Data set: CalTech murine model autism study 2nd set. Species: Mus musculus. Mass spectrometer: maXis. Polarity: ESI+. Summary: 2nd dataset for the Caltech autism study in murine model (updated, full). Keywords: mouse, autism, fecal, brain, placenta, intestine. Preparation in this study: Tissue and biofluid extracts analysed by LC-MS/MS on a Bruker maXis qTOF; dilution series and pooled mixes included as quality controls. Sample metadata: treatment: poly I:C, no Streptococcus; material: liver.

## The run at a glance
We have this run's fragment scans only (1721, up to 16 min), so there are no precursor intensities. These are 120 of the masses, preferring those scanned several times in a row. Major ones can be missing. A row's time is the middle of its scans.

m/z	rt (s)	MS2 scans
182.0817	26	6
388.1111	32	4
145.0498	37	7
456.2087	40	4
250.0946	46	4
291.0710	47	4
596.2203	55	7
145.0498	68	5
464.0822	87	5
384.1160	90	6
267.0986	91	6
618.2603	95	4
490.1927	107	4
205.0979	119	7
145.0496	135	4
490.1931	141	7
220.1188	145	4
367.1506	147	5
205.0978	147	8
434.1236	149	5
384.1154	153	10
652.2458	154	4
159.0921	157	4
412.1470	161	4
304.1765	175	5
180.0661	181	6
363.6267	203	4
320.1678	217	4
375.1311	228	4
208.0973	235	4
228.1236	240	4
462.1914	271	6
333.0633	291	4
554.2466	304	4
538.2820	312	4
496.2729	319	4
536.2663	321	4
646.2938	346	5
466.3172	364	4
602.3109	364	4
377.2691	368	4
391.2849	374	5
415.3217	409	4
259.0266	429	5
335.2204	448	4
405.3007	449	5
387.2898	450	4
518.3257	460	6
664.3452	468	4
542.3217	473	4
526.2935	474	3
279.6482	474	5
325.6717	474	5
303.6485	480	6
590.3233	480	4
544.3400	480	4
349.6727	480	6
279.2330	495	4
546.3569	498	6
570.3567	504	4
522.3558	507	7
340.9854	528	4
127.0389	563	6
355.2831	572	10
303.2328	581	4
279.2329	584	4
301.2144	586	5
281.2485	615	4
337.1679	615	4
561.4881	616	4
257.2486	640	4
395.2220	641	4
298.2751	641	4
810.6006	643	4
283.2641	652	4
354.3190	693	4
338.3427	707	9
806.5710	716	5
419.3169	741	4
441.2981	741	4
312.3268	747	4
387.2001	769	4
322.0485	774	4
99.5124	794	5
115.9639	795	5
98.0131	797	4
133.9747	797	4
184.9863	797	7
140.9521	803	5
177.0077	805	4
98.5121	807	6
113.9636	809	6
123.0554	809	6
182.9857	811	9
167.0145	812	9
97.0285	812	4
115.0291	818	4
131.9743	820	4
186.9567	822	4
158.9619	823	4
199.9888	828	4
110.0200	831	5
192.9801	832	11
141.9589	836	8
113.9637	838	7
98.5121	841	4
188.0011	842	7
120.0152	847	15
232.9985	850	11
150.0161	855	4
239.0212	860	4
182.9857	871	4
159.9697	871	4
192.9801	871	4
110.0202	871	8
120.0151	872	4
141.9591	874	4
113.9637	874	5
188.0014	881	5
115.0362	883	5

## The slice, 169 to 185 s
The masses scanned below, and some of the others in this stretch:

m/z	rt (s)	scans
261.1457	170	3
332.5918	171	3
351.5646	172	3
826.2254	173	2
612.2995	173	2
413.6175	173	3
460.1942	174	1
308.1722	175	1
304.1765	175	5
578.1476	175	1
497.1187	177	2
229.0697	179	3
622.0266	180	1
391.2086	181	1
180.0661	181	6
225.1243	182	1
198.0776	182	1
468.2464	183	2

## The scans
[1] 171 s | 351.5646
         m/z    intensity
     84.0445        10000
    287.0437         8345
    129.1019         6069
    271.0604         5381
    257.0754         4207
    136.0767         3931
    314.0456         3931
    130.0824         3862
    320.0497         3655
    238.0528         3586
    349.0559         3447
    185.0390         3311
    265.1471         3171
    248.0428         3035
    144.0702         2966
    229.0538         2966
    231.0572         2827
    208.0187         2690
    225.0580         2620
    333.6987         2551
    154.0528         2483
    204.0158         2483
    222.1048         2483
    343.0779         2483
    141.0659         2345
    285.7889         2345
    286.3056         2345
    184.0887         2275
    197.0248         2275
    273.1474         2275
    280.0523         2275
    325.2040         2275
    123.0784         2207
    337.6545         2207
Small ions: 136.0767 C8H10NO+, 84.0445 C4H6NO+.

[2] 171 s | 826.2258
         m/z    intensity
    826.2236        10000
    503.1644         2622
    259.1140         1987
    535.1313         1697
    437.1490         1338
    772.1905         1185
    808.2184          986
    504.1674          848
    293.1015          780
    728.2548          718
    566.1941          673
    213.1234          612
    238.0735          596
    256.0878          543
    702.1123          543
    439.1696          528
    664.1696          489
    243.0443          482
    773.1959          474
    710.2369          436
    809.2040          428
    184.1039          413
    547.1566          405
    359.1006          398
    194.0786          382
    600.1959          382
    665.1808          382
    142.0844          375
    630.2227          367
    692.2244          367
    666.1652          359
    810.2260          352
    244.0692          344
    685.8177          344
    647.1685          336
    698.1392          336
Mass differences fit NH3 to 809.2040, H2O to 808.2184, 3 H2O to 772.1905, C6H10O5 to 664.1696.

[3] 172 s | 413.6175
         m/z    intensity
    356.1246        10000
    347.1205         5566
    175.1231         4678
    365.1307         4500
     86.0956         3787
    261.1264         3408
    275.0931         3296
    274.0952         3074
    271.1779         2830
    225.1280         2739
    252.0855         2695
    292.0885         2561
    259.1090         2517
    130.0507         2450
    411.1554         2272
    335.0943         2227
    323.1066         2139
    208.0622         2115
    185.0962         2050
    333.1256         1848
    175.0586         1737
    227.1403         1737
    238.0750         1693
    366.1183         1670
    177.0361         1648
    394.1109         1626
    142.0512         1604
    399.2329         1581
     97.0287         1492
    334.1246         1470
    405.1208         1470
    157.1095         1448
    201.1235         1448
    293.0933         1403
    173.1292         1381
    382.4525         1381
Small ions: 130.0507 C5H8NO3+, 86.0956 C5H12N+.

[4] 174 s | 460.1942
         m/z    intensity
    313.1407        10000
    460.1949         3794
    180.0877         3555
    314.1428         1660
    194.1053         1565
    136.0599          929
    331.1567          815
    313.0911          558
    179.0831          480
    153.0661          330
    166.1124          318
Tentatively 5-methyltetrahydrofolic acid, CN1c2c(nc(N)[nH]c2=O)NCC1CNc1ccc(C(=O)NC(CCC(=O)O)C(=O)O)cc1 (C20H25N7O6, [M+H]+). (p = 0.66). Class: Pteridines and derivatives.
Ranked candidates for C20H25N7O6 [M+H]+: 5-methyltetrahydrofolic acid, CN1c2c(nc(N)[nH]c2=O)NCC1CNc1ccc(C(=O)NC(CCC(=O)O)C(=O)O)cc1 66%; none of these 34%
Assigned peaks: m/z 136.0599 C4H10NO4+; m/z 179.0831 C9H11N2O2+; m/z 313.0911 C10H13N6O6+; m/z 460.1949 C20H26N7O6+ precursor

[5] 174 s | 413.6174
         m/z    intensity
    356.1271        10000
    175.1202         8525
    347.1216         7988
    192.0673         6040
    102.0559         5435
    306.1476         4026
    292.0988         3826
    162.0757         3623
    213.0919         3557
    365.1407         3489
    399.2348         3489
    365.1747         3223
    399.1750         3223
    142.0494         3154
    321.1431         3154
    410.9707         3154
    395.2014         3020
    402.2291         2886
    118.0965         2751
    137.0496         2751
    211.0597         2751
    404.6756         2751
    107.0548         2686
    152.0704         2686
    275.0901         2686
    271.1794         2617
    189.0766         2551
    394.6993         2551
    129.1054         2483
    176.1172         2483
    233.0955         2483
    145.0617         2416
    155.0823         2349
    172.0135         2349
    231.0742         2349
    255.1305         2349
Small ions: 118.0965 C4H12N3O+, 102.0559 C4H8NO2+.

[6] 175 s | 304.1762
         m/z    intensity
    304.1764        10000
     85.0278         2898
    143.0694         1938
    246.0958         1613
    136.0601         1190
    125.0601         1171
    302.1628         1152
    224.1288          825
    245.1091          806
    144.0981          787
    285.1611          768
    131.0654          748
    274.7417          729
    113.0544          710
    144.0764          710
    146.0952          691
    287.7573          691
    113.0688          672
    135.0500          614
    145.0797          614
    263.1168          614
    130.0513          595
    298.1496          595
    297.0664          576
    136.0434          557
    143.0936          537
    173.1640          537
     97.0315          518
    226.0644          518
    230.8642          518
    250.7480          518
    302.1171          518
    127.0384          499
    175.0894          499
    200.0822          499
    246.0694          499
Ion C14H26NO6+, likely [M+H]+ of C14H25NO6; structure open.

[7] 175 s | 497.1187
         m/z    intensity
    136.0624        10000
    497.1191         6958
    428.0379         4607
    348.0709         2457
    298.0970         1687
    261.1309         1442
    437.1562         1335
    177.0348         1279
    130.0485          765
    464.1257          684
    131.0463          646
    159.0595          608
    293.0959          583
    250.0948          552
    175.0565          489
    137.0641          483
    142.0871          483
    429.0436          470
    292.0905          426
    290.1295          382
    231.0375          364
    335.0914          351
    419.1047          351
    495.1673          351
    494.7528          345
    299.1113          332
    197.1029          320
Tentative composition C18H22N6O9P+. This scan alone may not settle the call. (p = 0.73).
Ranked candidates for C18H21N6O9P [M+H]+: 2-Amino-3-hydroxy-4-methylbenzoyl-AMP, Cc1ccc(C(=O)OP(=O)(O)OCC2OC(n3cnc4c(N)ncnc43)C(O)C2O)c(N)c1O 27%; Cc1ncc(COP(=O)(O)OC2C(CO)OC(n3cnc4c(N)ncnc43)C2O)c(C=O)c1O 4%; none of these 69%
Assigned peaks: m/z 131.0463 C4H7N2O3+; m/z 136.0624 C5H6N5+; m/z 142.0871 C7H12NO2+; m/z 497.1191 C18H22N6O9P+ precursor

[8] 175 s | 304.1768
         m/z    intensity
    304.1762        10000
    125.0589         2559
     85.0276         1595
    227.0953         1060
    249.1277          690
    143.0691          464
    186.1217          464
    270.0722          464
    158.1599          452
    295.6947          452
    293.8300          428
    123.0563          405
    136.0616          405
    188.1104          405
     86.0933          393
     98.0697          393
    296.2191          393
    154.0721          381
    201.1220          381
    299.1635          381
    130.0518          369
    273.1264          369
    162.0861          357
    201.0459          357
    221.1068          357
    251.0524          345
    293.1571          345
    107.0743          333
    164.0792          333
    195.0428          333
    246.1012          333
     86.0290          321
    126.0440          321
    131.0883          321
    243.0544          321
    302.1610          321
Tentative composition C14H26NO6+. This scan alone may not settle the call.

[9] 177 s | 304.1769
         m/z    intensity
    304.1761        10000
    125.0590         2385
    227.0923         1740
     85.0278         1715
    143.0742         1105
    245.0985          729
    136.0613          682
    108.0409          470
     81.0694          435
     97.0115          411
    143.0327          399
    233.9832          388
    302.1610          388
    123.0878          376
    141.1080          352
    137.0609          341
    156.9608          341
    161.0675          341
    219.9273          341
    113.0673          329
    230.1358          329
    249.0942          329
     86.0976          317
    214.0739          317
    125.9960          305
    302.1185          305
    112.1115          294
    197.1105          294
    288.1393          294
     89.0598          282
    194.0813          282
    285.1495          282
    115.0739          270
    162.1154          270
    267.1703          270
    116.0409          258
Probably CAR 7:1;O2, C14H25NO6, as [M+H]+. (p = 0.75).
Assigned peaks: m/z 81.0694 C6H9+; m/z 85.0278 C4H5O2+; m/z 86.0976 C5H12N+; m/z 89.0598 C4H9O2+; m/z 112.1115 C7H14N+; m/z 125.0590 C7H9O2+; m/z 136.0613 C4H10NO4+; m/z 137.0609 C8H9O2+; m/z 143.0742 C10H9N+•; m/z 227.0923 C11H15O5+; m/z 304.1761 C14H26NO6+ precursor

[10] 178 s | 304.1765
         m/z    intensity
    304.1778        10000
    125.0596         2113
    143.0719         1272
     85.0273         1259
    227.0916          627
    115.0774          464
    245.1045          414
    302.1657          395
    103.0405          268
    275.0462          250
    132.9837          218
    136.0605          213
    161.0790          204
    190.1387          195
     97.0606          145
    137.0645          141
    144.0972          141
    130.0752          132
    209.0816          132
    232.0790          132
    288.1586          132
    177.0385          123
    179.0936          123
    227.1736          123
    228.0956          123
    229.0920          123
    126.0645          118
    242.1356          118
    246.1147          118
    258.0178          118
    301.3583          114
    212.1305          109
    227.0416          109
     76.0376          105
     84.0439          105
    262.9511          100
A weak lead: CAR 7:1;O2, C14H25NO6, [M+H]+. This scan alone may not settle the call. (p = 0.69).
Assigned peaks: m/z 84.0439 C4H6NO+; m/z 85.0273 C4H5O2+; m/z 125.0596 C7H9O2+; m/z 136.0605 C4H10NO4+; m/z 177.0385 C6H9O6+; m/z 209.0816 C11H13O4+; m/z 227.0916 C11H15O5+; m/z 304.1778 C14H26NO6+ precursor

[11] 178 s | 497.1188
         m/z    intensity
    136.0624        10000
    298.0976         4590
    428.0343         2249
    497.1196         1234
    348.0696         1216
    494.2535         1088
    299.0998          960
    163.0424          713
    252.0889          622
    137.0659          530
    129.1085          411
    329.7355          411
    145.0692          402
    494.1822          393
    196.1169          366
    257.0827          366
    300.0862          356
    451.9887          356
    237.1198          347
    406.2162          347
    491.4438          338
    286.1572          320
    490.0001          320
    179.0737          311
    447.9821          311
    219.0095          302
Tentative composition C18H22N6O9P+. This scan alone may not settle the call. (p = 0.71).
Ranked candidates for C18H21N6O9P [M+H]+: 2-Amino-3-hydroxy-4-methylbenzoyl-AMP, Cc1ccc(C(=O)OP(=O)(O)OCC2OC(n3cnc4c(N)ncnc43)C(O)C2O)c(N)c1O 27%; Cc1ncc(COP(=O)(O)OC2C(CO)OC(n3cnc4c(N)ncnc43)C2O)c(C=O)c1O 4%; none of these 69%

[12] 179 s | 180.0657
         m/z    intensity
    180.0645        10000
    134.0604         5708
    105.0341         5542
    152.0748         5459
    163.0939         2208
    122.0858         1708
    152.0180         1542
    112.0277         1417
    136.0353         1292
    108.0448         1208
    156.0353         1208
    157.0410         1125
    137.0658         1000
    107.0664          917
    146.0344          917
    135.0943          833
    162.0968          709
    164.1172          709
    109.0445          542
Ion C9H10NO3+, likely [M+H]+ of C9H9NO3; structure open.

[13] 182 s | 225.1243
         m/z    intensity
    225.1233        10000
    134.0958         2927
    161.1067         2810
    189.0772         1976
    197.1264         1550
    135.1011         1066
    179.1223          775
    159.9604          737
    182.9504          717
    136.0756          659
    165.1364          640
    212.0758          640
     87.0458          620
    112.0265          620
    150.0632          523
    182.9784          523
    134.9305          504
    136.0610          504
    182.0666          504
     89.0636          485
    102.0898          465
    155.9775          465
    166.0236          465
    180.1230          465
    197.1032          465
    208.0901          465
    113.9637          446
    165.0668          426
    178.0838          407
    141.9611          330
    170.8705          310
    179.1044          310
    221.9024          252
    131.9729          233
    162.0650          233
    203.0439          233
Tentative composition C11H17N2O3+.

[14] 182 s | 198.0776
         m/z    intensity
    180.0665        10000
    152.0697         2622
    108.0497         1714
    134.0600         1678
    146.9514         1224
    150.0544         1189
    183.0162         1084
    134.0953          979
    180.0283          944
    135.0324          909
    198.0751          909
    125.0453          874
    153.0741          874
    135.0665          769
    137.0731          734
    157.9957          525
Ion formula C9H12NO4+; adduct and structure open. (p = 0.93).
Assigned peaks: m/z 134.0600 C8H8NO+; m/z 150.0544 C8H8NO2+; m/z 152.0697 C8H10NO2+; m/z 180.0665 C9H10NO3+; m/z 198.0751 C9H12NO4+ precursor

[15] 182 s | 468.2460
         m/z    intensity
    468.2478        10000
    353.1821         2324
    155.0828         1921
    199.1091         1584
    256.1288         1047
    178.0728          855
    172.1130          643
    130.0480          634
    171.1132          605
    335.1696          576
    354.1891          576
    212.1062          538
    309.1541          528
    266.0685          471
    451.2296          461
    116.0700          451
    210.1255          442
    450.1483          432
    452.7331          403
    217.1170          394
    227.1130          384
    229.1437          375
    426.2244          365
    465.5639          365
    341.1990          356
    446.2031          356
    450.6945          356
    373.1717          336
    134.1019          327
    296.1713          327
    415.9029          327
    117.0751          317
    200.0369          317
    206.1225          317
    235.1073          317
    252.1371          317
Small ions: 172.1130 C12H14N+, 116.0700 C5H10NO2+.

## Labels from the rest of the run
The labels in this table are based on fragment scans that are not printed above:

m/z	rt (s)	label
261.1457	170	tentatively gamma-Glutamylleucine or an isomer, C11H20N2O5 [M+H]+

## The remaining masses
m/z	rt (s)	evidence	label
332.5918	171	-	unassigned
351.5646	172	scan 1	unassigned
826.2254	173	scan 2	unassigned
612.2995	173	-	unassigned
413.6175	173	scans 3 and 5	unassigned
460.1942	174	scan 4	tentatively 5-methyltetrahydrofolic acid, C20H25N7O6 [M+H]+
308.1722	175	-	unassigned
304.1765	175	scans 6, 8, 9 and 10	likely CAR 7:1;O2, C14H25NO6 [M+H]+
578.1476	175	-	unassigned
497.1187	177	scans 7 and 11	tentatively C18H22N6O9P+
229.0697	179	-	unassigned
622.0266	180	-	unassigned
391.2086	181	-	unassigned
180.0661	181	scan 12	probably C9H9NO3 [M+H]+
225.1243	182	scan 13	tentatively C11H17N2O3+
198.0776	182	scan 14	C9H12NO4+
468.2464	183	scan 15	unassigned